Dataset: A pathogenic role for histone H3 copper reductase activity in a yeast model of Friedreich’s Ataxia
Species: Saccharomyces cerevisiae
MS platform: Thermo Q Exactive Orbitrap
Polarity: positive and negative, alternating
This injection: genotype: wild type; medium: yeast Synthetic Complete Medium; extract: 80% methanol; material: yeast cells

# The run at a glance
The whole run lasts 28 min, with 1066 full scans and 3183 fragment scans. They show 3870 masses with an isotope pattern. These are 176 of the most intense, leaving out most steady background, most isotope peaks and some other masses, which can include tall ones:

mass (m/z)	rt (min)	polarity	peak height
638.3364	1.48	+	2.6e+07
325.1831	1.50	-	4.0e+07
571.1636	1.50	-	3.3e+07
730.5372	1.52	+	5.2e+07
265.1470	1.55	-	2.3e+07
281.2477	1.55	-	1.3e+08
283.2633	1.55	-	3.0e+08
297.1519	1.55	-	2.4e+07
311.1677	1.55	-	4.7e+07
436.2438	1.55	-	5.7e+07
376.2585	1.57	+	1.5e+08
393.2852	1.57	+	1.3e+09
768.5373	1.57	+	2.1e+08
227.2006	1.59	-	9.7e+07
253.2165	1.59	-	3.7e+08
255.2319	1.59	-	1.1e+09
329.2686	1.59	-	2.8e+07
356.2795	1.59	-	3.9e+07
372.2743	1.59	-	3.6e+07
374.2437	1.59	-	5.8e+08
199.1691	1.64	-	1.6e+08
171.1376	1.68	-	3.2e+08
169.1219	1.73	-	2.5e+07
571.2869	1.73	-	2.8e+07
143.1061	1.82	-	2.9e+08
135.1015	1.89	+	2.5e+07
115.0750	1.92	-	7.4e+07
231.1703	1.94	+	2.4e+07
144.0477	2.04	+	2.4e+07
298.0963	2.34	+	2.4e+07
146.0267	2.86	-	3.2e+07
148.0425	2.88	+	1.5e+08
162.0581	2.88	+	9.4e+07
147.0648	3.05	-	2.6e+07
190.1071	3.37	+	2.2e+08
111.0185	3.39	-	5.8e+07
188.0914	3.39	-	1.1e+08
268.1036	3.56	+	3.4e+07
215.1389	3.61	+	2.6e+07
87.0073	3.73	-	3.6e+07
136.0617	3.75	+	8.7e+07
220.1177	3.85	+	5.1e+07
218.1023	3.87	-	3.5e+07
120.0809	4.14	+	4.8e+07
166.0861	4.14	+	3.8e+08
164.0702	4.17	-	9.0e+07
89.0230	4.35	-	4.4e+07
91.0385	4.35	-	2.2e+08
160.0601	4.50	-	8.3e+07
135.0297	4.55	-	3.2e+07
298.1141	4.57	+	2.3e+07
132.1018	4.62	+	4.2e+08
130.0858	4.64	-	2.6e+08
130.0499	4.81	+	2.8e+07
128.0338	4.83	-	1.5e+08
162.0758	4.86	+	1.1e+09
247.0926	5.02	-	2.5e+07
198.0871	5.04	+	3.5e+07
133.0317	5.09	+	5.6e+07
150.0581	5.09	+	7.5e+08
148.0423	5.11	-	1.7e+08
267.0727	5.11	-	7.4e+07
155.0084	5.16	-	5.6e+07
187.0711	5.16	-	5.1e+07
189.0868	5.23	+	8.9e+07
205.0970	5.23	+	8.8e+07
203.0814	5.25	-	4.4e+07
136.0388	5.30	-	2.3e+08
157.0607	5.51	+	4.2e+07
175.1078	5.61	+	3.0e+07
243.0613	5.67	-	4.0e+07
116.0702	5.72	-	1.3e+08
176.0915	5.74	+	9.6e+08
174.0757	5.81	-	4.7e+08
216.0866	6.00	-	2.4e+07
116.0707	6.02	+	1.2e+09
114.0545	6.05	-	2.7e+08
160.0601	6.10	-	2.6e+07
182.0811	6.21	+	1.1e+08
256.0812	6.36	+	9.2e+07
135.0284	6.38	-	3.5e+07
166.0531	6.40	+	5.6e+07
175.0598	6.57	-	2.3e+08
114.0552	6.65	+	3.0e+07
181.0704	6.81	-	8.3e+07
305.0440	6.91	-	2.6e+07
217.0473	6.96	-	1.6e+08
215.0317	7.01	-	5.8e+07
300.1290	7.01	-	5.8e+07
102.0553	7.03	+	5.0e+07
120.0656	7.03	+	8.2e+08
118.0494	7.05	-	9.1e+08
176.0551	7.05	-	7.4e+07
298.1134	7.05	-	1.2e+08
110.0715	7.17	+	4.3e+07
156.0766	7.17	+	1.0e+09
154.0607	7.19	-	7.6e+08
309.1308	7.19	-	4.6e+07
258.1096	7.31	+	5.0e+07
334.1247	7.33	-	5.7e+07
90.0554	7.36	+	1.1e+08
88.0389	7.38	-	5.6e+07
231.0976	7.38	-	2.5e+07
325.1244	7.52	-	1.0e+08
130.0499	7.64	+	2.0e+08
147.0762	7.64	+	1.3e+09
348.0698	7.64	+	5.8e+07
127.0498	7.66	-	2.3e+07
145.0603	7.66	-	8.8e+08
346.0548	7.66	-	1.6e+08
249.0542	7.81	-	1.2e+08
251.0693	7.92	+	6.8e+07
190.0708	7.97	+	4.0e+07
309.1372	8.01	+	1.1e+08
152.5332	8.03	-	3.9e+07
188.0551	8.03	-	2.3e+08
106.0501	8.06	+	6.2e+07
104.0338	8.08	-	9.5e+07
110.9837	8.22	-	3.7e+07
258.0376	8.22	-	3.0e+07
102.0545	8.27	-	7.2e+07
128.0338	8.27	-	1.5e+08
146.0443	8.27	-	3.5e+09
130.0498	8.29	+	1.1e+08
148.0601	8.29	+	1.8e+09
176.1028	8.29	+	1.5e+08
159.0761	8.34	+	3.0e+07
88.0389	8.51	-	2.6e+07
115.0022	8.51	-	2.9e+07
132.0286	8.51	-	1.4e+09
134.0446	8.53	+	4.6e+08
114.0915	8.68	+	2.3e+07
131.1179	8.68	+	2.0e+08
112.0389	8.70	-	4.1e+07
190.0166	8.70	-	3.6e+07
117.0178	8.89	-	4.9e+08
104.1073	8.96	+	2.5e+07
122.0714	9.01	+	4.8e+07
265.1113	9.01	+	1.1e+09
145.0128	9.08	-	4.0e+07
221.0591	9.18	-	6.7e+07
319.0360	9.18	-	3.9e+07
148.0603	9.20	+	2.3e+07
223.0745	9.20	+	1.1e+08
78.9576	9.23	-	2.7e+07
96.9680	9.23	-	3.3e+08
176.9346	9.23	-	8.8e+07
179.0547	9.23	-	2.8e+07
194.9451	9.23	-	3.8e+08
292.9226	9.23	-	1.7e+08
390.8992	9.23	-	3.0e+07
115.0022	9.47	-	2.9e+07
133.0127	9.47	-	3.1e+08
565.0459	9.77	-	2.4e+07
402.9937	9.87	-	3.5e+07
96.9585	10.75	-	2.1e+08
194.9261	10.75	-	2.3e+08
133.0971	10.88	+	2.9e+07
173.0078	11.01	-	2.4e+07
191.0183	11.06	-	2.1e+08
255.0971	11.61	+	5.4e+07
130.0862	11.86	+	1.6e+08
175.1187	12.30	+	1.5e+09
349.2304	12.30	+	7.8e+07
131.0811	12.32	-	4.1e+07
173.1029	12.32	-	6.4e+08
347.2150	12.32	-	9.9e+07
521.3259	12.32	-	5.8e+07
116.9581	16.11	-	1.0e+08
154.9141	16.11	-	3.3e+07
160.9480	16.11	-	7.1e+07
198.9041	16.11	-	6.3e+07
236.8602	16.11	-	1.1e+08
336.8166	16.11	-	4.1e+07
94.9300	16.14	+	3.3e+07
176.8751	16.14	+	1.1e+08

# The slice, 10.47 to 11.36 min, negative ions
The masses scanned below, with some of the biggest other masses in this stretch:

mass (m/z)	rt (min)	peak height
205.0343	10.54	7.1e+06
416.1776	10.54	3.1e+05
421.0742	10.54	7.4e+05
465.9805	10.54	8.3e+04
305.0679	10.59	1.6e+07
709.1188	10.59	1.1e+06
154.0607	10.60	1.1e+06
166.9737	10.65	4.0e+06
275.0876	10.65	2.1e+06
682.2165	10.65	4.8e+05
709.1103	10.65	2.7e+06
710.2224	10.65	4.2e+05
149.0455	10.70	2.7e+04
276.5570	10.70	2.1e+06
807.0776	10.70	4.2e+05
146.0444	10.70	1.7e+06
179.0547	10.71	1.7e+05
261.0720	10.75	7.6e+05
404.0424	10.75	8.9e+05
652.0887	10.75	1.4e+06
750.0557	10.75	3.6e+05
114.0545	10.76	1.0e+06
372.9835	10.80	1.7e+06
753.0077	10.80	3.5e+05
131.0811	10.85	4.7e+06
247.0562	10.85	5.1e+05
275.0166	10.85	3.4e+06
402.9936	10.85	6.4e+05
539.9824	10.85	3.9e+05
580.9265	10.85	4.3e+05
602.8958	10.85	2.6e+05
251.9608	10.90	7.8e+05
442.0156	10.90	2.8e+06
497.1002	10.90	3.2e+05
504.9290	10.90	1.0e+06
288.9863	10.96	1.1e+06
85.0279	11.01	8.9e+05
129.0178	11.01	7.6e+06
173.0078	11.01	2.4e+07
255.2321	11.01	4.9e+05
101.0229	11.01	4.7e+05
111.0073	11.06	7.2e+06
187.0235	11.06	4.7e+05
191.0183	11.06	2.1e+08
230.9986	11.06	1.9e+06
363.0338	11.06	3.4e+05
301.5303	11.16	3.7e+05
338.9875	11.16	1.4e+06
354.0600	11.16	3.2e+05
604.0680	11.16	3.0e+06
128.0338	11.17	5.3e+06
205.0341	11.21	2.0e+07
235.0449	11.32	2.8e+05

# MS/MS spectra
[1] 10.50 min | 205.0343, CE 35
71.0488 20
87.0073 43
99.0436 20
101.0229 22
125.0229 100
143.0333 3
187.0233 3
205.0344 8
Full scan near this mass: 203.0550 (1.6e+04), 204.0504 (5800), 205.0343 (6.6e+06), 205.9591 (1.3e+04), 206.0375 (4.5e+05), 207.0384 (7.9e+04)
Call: Ion formula probably C7H9O7-. The call may need more than this one scan.

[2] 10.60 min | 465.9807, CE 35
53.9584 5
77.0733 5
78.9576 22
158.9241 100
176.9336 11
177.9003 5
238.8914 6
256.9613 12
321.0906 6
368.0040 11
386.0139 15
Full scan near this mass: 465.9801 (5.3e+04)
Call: [M-H]- of C9H16N3O13P3; best candidate, uncertain: dCTP, Nc1ccn(C2CC(O)C(COP(=O)(O)OP(=O)(O)OP(=O)(O)O)O2)c(=O)n1. Much of the strong signal is not assigned to this ion.

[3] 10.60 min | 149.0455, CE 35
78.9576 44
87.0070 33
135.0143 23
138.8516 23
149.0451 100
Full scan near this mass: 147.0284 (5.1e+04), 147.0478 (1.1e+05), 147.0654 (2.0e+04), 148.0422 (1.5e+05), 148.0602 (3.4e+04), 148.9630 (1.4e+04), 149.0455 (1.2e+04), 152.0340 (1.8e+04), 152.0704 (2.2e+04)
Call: Ion formula probably C5H9O5-. The spectrum may be mixed.

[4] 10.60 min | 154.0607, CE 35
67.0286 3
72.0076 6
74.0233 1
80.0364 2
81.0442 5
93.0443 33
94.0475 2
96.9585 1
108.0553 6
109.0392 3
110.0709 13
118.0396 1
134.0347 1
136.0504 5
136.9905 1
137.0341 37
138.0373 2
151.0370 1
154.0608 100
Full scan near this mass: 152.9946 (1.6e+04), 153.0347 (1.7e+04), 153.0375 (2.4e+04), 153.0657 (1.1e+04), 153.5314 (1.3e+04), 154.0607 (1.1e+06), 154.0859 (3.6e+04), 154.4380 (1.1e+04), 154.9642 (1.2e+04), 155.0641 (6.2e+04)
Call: Ion formula probably C6H8N3O2-. The call may need more than this one scan.

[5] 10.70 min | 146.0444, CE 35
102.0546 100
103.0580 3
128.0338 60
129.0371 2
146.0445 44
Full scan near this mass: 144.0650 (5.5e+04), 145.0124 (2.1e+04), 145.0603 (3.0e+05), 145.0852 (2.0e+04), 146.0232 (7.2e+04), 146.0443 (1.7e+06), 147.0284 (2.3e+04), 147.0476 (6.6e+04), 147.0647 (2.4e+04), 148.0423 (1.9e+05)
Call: Losses from the precursor: H2O to 128.0338, CO2 to 102.0546.

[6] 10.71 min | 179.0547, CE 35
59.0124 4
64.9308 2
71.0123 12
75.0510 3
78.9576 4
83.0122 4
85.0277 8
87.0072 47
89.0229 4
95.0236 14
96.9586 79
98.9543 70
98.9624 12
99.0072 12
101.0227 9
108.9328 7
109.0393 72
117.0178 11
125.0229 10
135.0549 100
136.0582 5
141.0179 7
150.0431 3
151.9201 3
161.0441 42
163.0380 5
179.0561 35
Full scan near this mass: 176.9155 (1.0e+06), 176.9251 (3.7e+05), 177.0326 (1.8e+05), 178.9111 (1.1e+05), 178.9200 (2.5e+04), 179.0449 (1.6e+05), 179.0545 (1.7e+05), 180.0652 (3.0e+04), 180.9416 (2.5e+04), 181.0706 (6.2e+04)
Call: Ion formula C6H11O6-; adduct and structure open. Much of the strong signal is not assigned to this ion. The spectrum may be mixed.

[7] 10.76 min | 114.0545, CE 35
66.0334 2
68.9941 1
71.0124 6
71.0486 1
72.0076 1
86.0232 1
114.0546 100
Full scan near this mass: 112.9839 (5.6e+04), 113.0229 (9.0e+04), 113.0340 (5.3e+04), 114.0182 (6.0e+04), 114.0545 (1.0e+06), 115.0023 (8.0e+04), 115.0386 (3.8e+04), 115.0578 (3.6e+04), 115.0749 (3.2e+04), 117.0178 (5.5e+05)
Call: Losses from the precursor: C2H4 to 86.0232, C3H6 to 72.0076, HNCO to 71.0486.

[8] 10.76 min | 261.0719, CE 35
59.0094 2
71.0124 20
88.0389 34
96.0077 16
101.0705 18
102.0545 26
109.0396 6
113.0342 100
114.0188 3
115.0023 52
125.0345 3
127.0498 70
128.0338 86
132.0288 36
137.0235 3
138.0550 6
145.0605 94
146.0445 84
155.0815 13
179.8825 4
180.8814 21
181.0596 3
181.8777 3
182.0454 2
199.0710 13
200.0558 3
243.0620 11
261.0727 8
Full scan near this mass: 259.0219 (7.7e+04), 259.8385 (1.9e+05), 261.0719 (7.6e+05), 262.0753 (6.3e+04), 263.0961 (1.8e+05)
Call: Losses from the precursor: H2O to 243.0620, C5H7NO3 to 132.0288. By mass alone: 145.0605 C5H9N2O3-.

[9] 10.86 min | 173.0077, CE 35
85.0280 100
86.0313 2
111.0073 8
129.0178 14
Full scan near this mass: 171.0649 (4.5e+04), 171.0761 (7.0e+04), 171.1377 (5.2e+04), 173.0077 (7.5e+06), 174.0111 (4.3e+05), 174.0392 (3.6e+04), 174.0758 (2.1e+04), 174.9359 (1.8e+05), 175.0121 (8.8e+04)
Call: Ion formula C6H5O6-; adduct and structure open. Another ion of the same compound would help confirm this. Much of the strong signal is not assigned to this ion.

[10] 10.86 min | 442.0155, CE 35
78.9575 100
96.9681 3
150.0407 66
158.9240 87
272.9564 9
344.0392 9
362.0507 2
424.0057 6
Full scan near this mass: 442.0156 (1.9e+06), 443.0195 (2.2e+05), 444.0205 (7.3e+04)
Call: [M-H]- of C10H15N5O11P2, probably Guanosine diphosphate, Nc1nc(=O)c2ncn(C3OC(COP(=O)(O)OP(=O)(O)O)C(O)C3O)c2[nH]1. Much of the strong signal is not assigned to this ion.

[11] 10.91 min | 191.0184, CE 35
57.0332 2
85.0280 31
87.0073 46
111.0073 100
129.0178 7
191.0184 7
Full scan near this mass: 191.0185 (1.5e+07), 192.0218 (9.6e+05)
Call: Ion formula probably C6H7O7-. The call may need more than this one scan.

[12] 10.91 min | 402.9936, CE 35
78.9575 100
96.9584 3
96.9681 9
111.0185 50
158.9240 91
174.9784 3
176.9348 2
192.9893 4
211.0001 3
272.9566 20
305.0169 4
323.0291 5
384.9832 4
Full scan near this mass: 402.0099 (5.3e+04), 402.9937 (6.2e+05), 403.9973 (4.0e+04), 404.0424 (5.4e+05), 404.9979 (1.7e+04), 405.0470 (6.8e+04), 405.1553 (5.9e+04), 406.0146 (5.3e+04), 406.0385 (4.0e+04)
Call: Ion formula C9H13N2O12P2-; adduct and structure open. Much of the strong signal is not assigned to this ion.

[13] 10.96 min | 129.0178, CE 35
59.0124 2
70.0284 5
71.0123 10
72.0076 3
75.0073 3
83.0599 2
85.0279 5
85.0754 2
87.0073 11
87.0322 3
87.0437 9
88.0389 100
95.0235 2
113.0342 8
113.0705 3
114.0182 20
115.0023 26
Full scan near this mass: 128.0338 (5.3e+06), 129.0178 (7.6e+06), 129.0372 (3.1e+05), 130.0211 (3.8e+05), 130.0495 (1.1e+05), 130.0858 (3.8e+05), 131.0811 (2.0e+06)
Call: Losses from the precursor: C2H2O to 87.0073. By mass alone: 115.0023 C4H3O4-.

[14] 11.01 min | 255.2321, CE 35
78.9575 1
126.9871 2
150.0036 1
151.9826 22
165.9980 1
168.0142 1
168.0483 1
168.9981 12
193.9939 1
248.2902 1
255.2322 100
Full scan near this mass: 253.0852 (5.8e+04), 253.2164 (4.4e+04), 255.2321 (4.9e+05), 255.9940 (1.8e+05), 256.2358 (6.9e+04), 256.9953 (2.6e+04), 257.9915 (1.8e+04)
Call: Ion formula C16H31O2-; adduct and structure open.

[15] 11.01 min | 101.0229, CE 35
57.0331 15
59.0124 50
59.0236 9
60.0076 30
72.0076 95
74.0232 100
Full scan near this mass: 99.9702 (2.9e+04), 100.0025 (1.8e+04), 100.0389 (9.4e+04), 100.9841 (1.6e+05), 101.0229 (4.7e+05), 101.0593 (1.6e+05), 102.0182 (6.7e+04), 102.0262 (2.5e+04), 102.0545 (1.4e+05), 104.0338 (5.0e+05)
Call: Losses from the precursor: C2H2O to 59.0124, CO2 to 57.0331.

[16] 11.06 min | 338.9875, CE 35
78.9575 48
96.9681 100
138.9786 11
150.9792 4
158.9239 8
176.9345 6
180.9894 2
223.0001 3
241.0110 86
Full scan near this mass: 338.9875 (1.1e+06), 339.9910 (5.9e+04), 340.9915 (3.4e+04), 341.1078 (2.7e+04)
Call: Ion formula probably C6H13O12P2-. The call may need more than this one scan. Much of the strong signal is not assigned to this ion.

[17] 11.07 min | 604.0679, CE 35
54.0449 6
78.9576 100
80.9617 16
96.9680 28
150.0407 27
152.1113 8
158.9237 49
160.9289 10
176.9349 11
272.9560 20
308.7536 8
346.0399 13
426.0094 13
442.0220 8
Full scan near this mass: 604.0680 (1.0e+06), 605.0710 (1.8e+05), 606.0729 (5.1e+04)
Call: Ion formula probably C16H24N5O16P2-. The call may need more than this one scan. Much of the strong signal is not assigned to this ion.

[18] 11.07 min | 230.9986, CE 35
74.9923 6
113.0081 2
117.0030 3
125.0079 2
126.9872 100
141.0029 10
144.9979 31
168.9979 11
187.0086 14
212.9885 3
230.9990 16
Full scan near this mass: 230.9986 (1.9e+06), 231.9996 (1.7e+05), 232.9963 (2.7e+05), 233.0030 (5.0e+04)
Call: Losses from the precursor: CO2 to 187.0086, C3H2O3 to 144.9979. Candidate ion formulas, none certain: C8H8ClN2O2S-, score 0.08.

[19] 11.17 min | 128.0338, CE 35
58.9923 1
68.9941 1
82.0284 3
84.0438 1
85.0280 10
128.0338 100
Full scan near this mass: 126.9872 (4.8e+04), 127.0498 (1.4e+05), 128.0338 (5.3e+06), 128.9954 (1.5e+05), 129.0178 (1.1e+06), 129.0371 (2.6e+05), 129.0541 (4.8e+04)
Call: Losses from the precursor: HNCO to 85.0280, CH2O2 to 82.0284.

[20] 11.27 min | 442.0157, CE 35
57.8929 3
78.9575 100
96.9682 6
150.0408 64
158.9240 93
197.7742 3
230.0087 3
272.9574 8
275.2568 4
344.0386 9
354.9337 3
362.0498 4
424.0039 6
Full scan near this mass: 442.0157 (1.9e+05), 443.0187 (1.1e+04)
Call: [M-H]- of C10H15N5O11P2, probably Guanosine diphosphate, Nc1nc(=O)c2ncn(C3OC(COP(=O)(O)OP(=O)(O)O)C(O)C3O)c2[nH]1. Much of the strong signal is not assigned to this ion.

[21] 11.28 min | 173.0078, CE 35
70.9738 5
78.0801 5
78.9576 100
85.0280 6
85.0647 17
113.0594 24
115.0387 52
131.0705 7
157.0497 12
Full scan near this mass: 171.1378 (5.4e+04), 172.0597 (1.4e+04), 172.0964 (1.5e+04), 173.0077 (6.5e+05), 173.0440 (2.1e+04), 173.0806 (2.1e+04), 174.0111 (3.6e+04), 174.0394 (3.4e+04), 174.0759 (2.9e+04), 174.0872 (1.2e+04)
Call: Ion formula probably C6H5O6-. Another ion of the same compound would help confirm this. Much of the strong signal is not assigned to this ion.

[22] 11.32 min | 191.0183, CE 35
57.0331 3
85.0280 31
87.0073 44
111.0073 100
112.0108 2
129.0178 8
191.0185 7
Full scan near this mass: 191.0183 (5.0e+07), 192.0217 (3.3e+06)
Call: Ion formula probably C6H7O7-. The call may need more than this one scan.

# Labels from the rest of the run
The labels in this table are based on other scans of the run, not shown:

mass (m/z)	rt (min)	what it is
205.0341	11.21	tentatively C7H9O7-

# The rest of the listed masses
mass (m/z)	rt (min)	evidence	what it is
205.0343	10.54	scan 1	tentatively C7H9O7-
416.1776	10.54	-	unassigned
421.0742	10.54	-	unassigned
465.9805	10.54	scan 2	tentatively dCTP, C9H16N3O13P3 [M-H]- (the spectrum may be mixed)
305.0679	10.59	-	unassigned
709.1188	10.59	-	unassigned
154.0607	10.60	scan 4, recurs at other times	tentatively C6H8N3O2- (perhaps background, or a peak's tail)
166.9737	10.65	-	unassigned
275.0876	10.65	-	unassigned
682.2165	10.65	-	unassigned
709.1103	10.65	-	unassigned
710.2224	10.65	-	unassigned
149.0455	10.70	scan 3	tentatively C5H9O5- (the spectrum may be mixed)
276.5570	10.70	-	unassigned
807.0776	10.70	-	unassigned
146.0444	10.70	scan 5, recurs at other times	unassigned (perhaps background, or a peak's tail)
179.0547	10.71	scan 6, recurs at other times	probably C6H11O6- (the spectrum may be mixed) (perhaps background, or a peak's tail)
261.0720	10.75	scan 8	unassigned
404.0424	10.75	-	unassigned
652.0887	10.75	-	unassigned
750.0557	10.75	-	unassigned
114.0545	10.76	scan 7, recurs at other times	unassigned (perhaps background, or a peak's tail)
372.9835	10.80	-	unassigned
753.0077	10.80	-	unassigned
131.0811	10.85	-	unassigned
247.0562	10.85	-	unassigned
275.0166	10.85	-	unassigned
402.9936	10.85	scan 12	probably C9H13N2O12P2- (the spectrum may be mixed)
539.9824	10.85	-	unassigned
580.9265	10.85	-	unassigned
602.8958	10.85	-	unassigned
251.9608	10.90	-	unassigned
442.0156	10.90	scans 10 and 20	likely Guanosine diphosphate, C10H15N5O11P2 [M-H]- (the spectrum may be mixed)
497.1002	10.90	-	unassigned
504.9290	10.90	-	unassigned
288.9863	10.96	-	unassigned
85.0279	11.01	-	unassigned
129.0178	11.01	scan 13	unassigned
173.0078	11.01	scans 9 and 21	probably C6H5O6- (the spectrum may be mixed)
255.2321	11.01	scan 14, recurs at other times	probably C16H31O2- (perhaps background, or a peak's tail)
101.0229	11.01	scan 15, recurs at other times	unassigned (perhaps background, or a peak's tail)
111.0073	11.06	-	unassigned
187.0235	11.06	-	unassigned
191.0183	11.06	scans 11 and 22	tentatively C6H7O7-
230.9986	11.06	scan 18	unassigned
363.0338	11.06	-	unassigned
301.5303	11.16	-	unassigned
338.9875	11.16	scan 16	tentatively C6H13O12P2- (the spectrum may be mixed)
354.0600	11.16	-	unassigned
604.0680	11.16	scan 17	tentatively C16H24N5O16P2- (the spectrum may be mixed)
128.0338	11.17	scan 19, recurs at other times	unassigned (perhaps background, or a peak's tail)
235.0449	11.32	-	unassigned